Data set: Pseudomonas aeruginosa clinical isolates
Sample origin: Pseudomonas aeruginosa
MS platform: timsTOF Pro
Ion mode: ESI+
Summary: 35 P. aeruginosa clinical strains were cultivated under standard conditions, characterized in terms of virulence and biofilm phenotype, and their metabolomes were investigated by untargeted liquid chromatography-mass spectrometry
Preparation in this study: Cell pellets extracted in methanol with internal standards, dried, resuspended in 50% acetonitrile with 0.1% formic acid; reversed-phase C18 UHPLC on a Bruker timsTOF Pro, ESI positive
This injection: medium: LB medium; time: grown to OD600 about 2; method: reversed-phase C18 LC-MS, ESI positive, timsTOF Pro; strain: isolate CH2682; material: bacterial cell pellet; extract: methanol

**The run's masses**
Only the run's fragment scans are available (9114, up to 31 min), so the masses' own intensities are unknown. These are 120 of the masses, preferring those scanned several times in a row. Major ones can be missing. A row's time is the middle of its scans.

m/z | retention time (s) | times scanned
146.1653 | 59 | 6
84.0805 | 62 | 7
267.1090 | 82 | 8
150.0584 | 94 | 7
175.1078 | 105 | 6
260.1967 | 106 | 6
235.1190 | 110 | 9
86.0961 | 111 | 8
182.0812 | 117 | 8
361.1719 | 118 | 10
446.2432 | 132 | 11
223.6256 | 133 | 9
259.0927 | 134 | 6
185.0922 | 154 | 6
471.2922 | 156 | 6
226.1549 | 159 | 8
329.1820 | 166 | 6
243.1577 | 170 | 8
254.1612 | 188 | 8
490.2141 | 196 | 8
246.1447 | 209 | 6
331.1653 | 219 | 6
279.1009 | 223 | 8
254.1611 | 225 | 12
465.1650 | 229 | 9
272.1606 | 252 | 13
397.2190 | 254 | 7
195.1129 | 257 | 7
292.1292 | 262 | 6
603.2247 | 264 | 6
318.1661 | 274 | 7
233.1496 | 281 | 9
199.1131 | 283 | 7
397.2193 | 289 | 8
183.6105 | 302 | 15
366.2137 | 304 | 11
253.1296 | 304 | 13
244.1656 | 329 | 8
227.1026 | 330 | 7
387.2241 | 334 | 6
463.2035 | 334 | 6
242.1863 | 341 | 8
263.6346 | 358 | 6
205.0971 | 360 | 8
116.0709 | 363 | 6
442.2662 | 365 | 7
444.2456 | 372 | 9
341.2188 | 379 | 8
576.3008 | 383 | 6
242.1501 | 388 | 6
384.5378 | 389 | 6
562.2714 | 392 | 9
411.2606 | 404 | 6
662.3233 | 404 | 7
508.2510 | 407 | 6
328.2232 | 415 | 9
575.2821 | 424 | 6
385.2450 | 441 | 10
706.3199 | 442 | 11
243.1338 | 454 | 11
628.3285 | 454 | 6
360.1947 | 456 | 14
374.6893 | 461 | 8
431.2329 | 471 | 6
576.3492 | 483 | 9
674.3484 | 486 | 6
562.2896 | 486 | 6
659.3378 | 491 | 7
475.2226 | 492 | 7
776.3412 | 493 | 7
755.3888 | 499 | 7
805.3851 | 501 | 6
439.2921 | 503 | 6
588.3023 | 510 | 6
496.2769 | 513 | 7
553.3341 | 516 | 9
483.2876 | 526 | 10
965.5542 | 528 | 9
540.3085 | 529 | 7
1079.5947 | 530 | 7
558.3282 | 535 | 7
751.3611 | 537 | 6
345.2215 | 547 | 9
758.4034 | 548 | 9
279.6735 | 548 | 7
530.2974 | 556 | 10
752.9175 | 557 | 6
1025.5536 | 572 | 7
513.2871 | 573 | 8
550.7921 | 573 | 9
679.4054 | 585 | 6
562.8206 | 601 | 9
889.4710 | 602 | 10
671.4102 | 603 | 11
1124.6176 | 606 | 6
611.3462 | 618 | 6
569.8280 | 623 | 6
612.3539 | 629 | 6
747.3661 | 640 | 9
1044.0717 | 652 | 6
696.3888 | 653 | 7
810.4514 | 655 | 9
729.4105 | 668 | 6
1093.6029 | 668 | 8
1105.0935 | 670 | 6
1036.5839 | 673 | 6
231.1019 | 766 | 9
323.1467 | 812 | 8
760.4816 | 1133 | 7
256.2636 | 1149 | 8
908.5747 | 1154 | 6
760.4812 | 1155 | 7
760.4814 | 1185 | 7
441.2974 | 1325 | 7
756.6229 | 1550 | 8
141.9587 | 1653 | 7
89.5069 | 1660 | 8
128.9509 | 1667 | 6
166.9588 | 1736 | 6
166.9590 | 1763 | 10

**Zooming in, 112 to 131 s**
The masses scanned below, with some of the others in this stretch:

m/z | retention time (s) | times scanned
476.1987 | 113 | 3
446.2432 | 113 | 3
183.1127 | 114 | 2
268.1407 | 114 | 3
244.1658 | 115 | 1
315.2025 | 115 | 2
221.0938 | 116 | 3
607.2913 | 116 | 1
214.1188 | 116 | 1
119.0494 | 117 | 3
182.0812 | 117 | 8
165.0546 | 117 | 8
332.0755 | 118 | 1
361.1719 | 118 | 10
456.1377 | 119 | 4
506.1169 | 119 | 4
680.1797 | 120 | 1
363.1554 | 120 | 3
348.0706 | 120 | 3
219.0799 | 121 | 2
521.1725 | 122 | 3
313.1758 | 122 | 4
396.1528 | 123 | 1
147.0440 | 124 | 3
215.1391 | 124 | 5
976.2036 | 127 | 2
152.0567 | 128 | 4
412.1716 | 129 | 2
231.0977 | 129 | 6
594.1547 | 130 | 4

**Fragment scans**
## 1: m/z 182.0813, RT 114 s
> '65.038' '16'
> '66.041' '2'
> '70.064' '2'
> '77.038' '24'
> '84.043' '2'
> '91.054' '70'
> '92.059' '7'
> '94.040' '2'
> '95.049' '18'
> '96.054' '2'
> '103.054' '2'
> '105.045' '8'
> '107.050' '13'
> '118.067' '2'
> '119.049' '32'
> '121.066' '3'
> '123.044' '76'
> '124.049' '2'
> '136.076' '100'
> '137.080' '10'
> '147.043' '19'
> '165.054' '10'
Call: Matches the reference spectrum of Tyrosine. Formula C9H11NO3, ion [M+H]+, structure NC(Cc1ccc(O)cc1)C(=O)O.
Annotated peaks: 65.038: C5H5+ | 77.038: C6H5+ phenyl | 91.054: C7H7+ benzyl/tropylium | 95.049: C6H7O+ (*c1ccc(O)cc1) | 103.054: C8H7+ | 107.050: C7H7O+ hydroxybenzyl | 119.049: C8H7O+ | 121.066: C8H9O+ | 123.044: C7H7O2+ | 136.076: C8H10NO+ tyrosine immonium | 147.043: C9H7O2+ | 165.054: C9H9O3+

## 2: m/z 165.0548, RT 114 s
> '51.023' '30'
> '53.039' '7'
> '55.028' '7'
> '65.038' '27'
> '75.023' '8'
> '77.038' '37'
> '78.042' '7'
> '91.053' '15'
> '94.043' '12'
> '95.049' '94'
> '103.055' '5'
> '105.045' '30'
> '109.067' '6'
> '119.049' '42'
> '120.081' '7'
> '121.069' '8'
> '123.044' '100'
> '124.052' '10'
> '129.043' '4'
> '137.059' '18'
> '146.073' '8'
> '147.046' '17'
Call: Appears at about the same time as scan 1, and together they fit one molecule, C9H11NO3, as [M+H]+ there and [M+H-NH3]+ here. That would make the ion C9H9O3+.
Annotated peaks: 51.023: C4H3+ | 53.039: C4H5+ | 65.038: C5H5+ | 77.038: C6H5+ | 95.049: C6H7O+ | 119.049: C8H7O+ | 123.044: C7H7O2+ | 137.059: C8H9O2+

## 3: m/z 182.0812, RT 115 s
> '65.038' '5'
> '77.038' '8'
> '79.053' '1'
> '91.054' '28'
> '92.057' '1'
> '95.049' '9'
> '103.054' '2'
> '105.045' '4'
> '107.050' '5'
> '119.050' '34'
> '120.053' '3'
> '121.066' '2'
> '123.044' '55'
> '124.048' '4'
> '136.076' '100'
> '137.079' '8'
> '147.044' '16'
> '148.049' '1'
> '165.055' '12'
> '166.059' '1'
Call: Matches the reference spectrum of Tyrosine. Formula C9H11NO3, ion [M+H]+, structure NC(Cc1ccc(O)cc1)C(=O)O.
Annotated peaks: 65.038: C5H5+ | 77.038: C6H5+ | 91.054: C7H7+ | 95.049: C6H7O+ | 103.054: C8H7+ | 107.050: C7H7O+ | 119.050: C8H7O+ | 123.044: C7H7O2+ | 136.076: C8H10NO+ | 147.044: C9H7O2+ | 165.055: C9H9O3+

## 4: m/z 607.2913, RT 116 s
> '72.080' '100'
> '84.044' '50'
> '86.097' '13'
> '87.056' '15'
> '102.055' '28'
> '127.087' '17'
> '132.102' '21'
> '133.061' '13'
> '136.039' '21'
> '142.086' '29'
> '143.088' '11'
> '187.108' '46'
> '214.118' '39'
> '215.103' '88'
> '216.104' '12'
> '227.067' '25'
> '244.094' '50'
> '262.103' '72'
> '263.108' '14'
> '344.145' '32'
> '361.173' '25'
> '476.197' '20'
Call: Fragments with one fitting formula: 142.086 C7H12NO2+, 132.102 C6H14NO2+, 127.087 C6H11N2O+, 102.055 C4H8NO2+, 87.056 C3H7N2O+, 86.097 C5H12N+, 84.044 C4H6NO+, 72.080 C4H10N+. No formula scored well. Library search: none.

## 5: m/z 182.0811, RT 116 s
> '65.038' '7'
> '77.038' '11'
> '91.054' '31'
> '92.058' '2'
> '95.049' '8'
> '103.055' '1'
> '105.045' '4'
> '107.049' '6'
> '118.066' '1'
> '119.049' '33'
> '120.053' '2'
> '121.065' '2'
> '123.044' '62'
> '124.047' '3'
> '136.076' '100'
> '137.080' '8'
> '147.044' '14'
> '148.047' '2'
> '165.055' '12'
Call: Tyrosine, C9H11NO3, [M+H]+, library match (level 2). SMILES NC(Cc1ccc(O)cc1)C(=O)O.
Annotated peaks: 65.038: C5H5+ | 77.038: C6H5+ | 91.054: C7H7+ | 95.049: C6H7O+ | 103.055: C8H7+ | 107.049: C7H7O+ | 119.049: C8H7O+ | 121.065: C8H9O+ | 123.044: C7H7O2+ | 136.076: C8H10NO+ | 147.044: C9H7O2+ | 165.055: C9H9O3+

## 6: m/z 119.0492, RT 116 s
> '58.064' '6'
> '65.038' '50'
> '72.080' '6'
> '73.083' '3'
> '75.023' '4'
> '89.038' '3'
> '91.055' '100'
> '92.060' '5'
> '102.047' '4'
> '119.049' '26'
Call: Ion formula C8H7O+; adduct and structure open. Possibly formed in the source. (p = 1.00).
Annotated peaks: 65.038: C5H5+ | 91.055: C7H7+ | 119.049: C8H7O+ (precursor)

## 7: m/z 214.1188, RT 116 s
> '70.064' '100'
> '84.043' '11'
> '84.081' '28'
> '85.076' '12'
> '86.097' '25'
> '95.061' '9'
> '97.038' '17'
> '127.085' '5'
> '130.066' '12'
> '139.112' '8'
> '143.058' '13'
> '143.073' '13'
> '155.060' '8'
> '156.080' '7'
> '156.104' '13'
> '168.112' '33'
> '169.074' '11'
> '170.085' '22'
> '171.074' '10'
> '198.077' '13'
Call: Best ion formula, uncertain: C9H16N3O3+. (p = 0.79).
Annotated peaks: 70.064: C4H8N+ | 84.081: C5H10N+ | 85.076: C4H9N2+ | 86.097: C5H12N+ | 95.061: C5H7N2+ | 169.074: C8H11NO3+•

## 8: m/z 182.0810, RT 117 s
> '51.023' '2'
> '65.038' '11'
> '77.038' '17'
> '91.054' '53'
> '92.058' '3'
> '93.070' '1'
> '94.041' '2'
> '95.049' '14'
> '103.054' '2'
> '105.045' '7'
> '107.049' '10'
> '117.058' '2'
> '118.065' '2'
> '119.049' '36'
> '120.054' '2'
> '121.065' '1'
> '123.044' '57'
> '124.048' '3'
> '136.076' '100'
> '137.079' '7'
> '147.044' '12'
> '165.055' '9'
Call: Level 2: Tyrosine | C9H11NO3 | [M+H]+ | NC(Cc1ccc(O)cc1)C(=O)O.
Annotated peaks: 65.038: C5H5+ | 77.038: C6H5+ phenyl | 91.054: C7H7+ benzyl/tropylium | 93.070: C7H9+ | 95.049: C6H7O+ (*c1ccc(O)cc1) | 103.054: C8H7+ | 107.049: C7H7O+ hydroxybenzyl | 118.065: C8H8N+ | 119.049: C8H7O+ | 121.065: C8H9O+ | 123.044: C7H7O2+ | 136.076: C8H10NO+ tyrosine immonium | 147.044: C9H7O2+ | 165.055: C9H9O3+

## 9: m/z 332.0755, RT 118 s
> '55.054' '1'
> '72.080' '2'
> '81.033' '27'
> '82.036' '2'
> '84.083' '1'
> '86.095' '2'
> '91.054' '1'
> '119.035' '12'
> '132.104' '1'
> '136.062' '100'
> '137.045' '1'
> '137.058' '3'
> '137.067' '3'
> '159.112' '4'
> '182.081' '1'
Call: C10H14N5O6P, seen as [M+H]+. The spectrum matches Deoxyadenosine monophosphate, Nc1ncnc2c1ncn2C1CC(O)C(COP(=O)(O)O)O1 (MSI level 2).
Annotated peaks: 81.033: C5H5O+ | 119.035: C5H3N4+ | 136.062: C5H6N5+ protonated adenine

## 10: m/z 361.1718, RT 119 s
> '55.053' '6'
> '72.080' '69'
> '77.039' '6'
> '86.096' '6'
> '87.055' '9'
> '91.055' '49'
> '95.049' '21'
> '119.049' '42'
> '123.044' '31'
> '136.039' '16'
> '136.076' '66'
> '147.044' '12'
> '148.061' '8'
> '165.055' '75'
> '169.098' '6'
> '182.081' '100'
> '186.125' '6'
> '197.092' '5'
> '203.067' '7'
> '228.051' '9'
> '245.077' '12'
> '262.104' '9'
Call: Ion formula C14H25N4O7+; adduct and structure open. (p = 0.99).
Annotated peaks: 55.053: C4H7+ | 72.080: C4H10N+ | 77.039: C6H5+ | 86.096: C5H12N+ | 87.055: C3H7N2O+ | 91.055: C7H7+ | 95.049: C6H7O+ | 119.049: C8H7O+ | 123.044: C7H7O2+ | 136.039: C7H6NO2+ | 136.076: C8H10NO+ | 147.044: C9H7O2+ | 148.061: C5H10NO4+ | 165.055: C9H9O3+ | 169.098: C8H13N2O2+ | 182.081: C9H12NO3+ | 186.125: C8H16N3O2+ | 197.092: C9H13N2O3+ | 203.067: C7H11N2O5+ | 245.077: C9H13N2O6+ | 262.104: C9H16N3O6+

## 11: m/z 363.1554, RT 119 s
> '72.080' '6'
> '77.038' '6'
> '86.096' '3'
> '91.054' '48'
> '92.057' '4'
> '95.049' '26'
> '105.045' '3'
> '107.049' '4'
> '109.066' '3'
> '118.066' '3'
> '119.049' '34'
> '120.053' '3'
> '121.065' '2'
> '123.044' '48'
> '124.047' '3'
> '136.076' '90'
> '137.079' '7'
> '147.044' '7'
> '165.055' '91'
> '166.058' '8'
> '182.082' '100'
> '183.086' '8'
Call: Appears at about the same time as scan 1, and the two masses fit one molecule, C9H11NO3, as [M+H]+ there and [2M+H]+ here. So this ion is probably C18H23N2O6+.
Annotated peaks: 72.080: C4H10N+ | 77.038: C6H5+ | 91.054: C7H7+ | 95.049: C6H7O+ | 107.049: C7H7O+ | 119.049: C8H7O+ | 123.044: C7H7O2+ | 136.076: C8H10NO+ | 147.044: C9H7O2+ | 165.055: C9H9O3+ | 182.082: C9H12NO3+

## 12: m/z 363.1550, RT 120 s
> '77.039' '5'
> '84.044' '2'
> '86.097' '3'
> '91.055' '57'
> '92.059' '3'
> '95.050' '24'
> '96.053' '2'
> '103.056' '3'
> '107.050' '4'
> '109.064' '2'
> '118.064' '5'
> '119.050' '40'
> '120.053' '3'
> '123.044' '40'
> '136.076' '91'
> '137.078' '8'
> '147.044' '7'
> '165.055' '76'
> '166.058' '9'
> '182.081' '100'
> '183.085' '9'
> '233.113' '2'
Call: Appears at about the same time as scan 1, and the two masses fit one molecule, C9H11NO3, as [M+H]+ there and [2M+H]+ here. That would make the ion C18H23N2O6+.
Annotated peaks: 77.039: C6H5+ | 91.055: C7H7+ | 95.050: C6H7O+ | 119.050: C8H7O+ | 123.044: C7H7O2+ | 136.076: C8H10NO+ | 147.044: C9H7O2+ | 165.055: C9H9O3+ | 182.081: C9H12NO3+

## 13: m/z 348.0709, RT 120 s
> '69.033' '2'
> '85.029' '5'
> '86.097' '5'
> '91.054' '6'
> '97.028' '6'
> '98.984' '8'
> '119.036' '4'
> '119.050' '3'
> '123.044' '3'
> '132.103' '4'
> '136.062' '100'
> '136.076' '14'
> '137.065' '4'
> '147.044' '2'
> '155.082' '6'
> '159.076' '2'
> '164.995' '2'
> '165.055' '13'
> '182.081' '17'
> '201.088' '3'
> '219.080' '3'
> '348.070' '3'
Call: [M+H]+ of C10H14N5O7P. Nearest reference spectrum 3'-AMP, O=P(O)(O)OC1C(CO)OC(n2cnc3c(N)ncnc32)C1O; the fit is partial, so an isomer is as likely.
Annotated peaks: 85.029: C4H5O2+ | 97.028: C5H5O2+ | 98.984: H4O4P+ | 136.062: C5H6N5+ | 164.995: C4H6O5P+ | 348.070: C10H15N5O7P+ (precursor)

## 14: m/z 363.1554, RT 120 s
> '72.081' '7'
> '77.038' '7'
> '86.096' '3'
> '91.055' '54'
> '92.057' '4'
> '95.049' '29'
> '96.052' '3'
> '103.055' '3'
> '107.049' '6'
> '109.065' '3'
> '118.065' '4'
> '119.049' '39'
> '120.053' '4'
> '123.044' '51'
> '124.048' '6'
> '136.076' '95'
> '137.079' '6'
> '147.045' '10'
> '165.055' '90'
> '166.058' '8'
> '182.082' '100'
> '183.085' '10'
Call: Appears at about the same time as scan 1, and together they fit one molecule, C9H11NO3, as [M+H]+ there and [2M+H]+ here. So this ion is probably C18H23N2O6+.
Annotated peaks: 72.081: C4H10N+ | 77.038: C6H5+ | 91.055: C7H7+ | 95.049: C6H7O+ | 107.049: C7H7O+ | 119.049: C8H7O+ | 123.044: C7H7O2+ | 136.076: C8H10NO+ | 147.045: C9H7O2+ | 165.055: C9H9O3+ | 182.082: C9H12NO3+

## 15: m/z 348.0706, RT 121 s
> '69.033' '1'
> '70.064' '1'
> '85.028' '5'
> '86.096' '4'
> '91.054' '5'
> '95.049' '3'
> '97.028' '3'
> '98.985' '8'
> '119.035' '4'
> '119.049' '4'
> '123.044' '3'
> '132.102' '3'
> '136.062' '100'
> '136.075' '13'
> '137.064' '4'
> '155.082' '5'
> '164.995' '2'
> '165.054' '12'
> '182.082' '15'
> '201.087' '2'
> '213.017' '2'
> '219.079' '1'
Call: Formula C10H14N5O7P, ion [M+H]+. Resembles 3'-AMP (Nc1ncnc2c1ncn2C1OC(CO)C(OP(=O)(O)O)C1O) but not peak for peak; possibly an isomer. The isomer adenosine 5'-monophosphate (Nc1ncnc2c1ncn2C1OC(COP(=O)(O)O)C(O)C1O) fits about as well.
Annotated peaks: 69.033: C4H5O+ | 85.028: C4H5O2+ | 97.028: C5H5O2+ | 119.035: C5H3N4+ | 136.062: C5H6N5+ | 164.995: C4H6O5P+

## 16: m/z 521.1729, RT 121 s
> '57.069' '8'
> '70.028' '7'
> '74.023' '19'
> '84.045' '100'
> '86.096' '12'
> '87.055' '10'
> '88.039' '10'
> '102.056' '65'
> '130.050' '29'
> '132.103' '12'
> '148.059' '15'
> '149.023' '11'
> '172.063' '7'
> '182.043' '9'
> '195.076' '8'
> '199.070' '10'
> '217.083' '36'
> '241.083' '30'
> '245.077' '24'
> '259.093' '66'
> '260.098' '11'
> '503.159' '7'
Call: Likely formula C19H28N4O13 ([M+H]+, ion C19H29N4O13+). (p = 0.96). Likely class: Polypeptides.
Candidates for C19H28N4O13 [M+H]+, with the chance of each: 7% NC(CC(=O)O)C(=O)NC(CCC(=O)O)C(=O)NC(CCC(=O)O)C(=O)NC(CCC(=O)O)C(=O)O (in silico) | 3% NC(CC(=O)NC(CCC(=O)O)C(=O)NC(CCC(=O)O)C(=O)NC(CCC(=O)O)C(=O)O)C(=O)O (in silico) | 90% not listed
Annotated peaks: 57.069: C4H9+ | 74.023: C2H4NO2+ | 84.045: C4H6NO+ | 86.096: C5H12N+ | 87.055: C3H7N2O+ | 88.039: C3H6NO2+ | 130.050: C5H8NO3+ | 132.103: C6H14NO2+ | 149.023: C8H5O3+ | 195.076: C9H11N2O3+ | 241.083: C10H13N2O5+ | 245.077: C9H13N2O6+ | 259.093: C10H15N2O6+

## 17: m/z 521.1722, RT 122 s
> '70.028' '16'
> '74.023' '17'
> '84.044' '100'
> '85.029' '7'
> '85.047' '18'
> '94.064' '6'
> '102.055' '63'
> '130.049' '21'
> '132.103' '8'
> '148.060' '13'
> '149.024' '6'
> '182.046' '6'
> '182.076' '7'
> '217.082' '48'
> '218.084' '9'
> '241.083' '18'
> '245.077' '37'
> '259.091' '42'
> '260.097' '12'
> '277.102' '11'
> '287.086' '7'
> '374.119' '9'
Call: Likely formula C19H28N4O13 ([M+H]+, ion C19H29N4O13+). (p = 0.97).
Candidates for C19H28N4O13 [M+H]+, with the chance of each: 7% NC(CC(=O)O)C(=O)NC(CCC(=O)O)C(=O)NC(CCC(=O)O)C(=O)NC(CCC(=O)O)C(=O)O (in silico) | 3% NC(CC(=O)NC(CCC(=O)O)C(=O)NC(CCC(=O)O)C(=O)NC(CCC(=O)O)C(=O)O)C(=O)O (in silico) | 90% not listed
Annotated peaks: 70.028: C3H4NO+ | 74.023: C2H4NO2+ | 84.044: C4H6NO+ | 85.029: C4H5O2+ | 94.064: C6H8N+ | 102.055: C4H8NO2+ | 130.049: C5H8NO3+ | 148.060: C5H10NO4+ | 149.024: C8H5O3+ | 182.046: C8H8NO4+ | 182.076: C4H12N3O5+ | 217.082: C8H13N2O5+ | 241.083: C10H13N2O5+ | 245.077: C9H13N2O6+ | 374.119: C14H20N3O9+

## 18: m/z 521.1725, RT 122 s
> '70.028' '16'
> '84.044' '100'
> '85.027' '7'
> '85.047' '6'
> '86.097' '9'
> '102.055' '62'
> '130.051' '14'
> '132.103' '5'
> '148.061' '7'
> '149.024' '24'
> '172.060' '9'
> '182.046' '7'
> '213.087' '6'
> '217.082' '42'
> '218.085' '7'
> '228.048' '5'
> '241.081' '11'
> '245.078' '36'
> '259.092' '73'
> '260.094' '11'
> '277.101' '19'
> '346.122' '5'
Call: Likely formula C19H28N4O13 ([M+H]+, ion C19H29N4O13+). (p = 0.98).
Candidates for C19H28N4O13 [M+H]+, with the chance of each: 7% NC(CC(=O)O)C(=O)NC(CCC(=O)O)C(=O)NC(CCC(=O)O)C(=O)NC(CCC(=O)O)C(=O)O (in silico) | 3% NC(CC(=O)NC(CCC(=O)O)C(=O)NC(CCC(=O)O)C(=O)NC(CCC(=O)O)C(=O)O)C(=O)O (in silico) | 90% not listed
Annotated peaks: 70.028: C3H4NO+ | 84.044: C4H6NO+ | 86.097: C5H12N+ | 102.055: C4H8NO2+ | 130.051: C5H8NO3+ | 132.103: C6H14NO2+ | 148.061: C5H10NO4+ | 149.024: C8H5O3+ | 213.087: C9H13N2O4+ | 217.082: C8H13N2O5+ | 241.081: C10H13N2O5+ | 259.092: C10H15N2O6+

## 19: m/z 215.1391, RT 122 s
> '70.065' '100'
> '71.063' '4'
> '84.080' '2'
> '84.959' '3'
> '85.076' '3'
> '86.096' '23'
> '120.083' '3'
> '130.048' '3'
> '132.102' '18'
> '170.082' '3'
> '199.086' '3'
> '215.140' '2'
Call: Likely formula C10H18N2O3 ([M+H]+, ion C10H19N2O3+). (p = 0.97).
Annotated peaks: 70.065: C4H8N+ | 86.096: C5H12N+ | 132.102: C6H14NO2+ | 215.140: C10H19N2O3+ (precursor)

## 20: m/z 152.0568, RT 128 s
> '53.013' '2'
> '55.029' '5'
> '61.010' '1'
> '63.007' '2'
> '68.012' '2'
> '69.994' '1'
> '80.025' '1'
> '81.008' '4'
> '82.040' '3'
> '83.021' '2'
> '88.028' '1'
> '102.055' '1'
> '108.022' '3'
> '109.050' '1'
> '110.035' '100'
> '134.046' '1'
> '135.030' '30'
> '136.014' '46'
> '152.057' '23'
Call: Ion formula C5H6N5O+; adduct and structure open. (p = 1.00).
Annotated peaks: 55.029: C2H3N2+ | 110.035: C4H4N3O+ | 135.030: C5H3N4O+ | 152.057: C5H6N5O+ (precursor)

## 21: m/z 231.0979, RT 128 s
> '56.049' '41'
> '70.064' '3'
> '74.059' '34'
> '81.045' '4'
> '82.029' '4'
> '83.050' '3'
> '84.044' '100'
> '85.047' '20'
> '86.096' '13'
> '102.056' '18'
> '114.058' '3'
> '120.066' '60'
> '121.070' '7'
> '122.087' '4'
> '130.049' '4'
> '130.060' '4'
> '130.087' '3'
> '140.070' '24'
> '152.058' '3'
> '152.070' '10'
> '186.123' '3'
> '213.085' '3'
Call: Ion formula C9H15N2O5+; adduct and structure open. (p = 1.00).
Candidates, with the chance of each: 15% Glu-Thr, CC(O)C(NC(=O)C(N)CCC(=O)O)C(=O)O as [M+H-H2O]+ | 14% CC(O)C(NC(=O)C1CCC(=O)N1)C(=O)O as [M+H]+ | 71% not listed
Annotated peaks: 56.049: C3H6N+ | 74.059: C3H8NO+ | 82.029: C4H4NO+ | 84.044: C4H6NO+ | 86.096: C5H12N+ | 102.056: C4H8NO2+ | 120.066: C4H10NO3+ | 140.070: C7H10NO2+

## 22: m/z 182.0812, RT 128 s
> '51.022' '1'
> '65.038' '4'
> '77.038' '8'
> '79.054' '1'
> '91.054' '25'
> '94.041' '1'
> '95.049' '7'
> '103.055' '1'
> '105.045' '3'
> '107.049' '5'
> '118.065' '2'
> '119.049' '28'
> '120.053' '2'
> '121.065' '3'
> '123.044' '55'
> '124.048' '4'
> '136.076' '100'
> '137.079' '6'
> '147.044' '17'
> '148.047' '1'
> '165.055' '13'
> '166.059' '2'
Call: Neutral formula C9H11NO3 ([M+H]+); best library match Tyrosine, SMILES NC(Cc1ccc(O)cc1)C(=O)O.
Annotated peaks: 65.038: C5H5+ | 77.038: C6H5+ | 91.054: C7H7+ | 95.049: C6H7O+ | 107.049: C7H7O+ | 119.049: C8H7O+ | 121.065: C8H9O+ | 123.044: C7H7O2+ | 136.076: C8H10NO+ | 147.044: C9H7O2+ | 165.055: C9H9O3+

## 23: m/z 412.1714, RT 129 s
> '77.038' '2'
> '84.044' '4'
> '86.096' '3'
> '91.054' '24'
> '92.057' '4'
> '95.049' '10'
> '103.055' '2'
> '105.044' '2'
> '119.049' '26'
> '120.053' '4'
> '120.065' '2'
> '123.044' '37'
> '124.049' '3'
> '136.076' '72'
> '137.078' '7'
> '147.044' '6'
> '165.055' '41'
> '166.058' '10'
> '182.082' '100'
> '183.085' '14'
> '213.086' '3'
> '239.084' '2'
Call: Likely formula C18H25N3O8 ([M+H]+, ion C18H26N3O8+). (p = 0.94).
Annotated peaks: 91.054: C7H7+ | 95.049: C6H7O+ | 119.049: C8H7O+ | 123.044: C7H7O2+ | 136.076: C8H10NO+ | 147.044: C9H7O2+ | 165.055: C9H9O3+ | 182.082: C9H12NO3+

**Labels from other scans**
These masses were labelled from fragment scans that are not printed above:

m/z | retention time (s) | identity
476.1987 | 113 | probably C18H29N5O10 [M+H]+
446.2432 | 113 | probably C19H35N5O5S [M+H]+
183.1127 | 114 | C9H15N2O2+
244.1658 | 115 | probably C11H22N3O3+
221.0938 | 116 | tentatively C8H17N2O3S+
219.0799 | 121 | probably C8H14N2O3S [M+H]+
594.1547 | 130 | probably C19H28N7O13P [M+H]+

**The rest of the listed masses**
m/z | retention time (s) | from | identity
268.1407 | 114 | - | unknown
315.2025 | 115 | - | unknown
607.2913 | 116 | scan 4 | unknown
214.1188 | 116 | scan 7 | tentatively C9H16N3O3+
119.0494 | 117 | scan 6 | C8H7O+
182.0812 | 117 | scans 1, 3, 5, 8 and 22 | putatively Tyrosine, C9H11NO3 [M+H]+
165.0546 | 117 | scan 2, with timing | probably [M+H-NH3]+ of the molecule that gives 182.0812 (putatively Tyrosine)
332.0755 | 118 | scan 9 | putatively Deoxyadenosine monophosphate, C10H14N5O6P [M+H]+
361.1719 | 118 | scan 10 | C14H25N4O7+
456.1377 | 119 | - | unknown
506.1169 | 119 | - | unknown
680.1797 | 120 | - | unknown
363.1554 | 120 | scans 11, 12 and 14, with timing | probably [2M+H]+ of the molecule that gives 182.0812 (putatively Tyrosine)
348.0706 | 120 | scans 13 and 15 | tentatively 3'-AMP or an isomer, C10H14N5O7P [M+H]+
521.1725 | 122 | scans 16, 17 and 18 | probably C19H28N4O13 [M+H]+
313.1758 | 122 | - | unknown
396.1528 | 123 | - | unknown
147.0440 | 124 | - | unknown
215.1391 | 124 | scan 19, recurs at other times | probably C10H18N2O3 [M+H]+ (perhaps background, or a peak's tail)
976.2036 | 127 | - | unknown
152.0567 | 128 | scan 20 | C5H6N5O+
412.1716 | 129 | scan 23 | probably C18H25N3O8 [M+H]+
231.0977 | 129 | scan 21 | C9H15N2O5+

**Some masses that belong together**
- At 117 s, 3 masses probably come from one molecule, putatively Tyrosine (C9H11NO3): 182.0812 [M+H]+, 363.1554 [2M+H]+ and 165.0546 [M+H-NH3]+.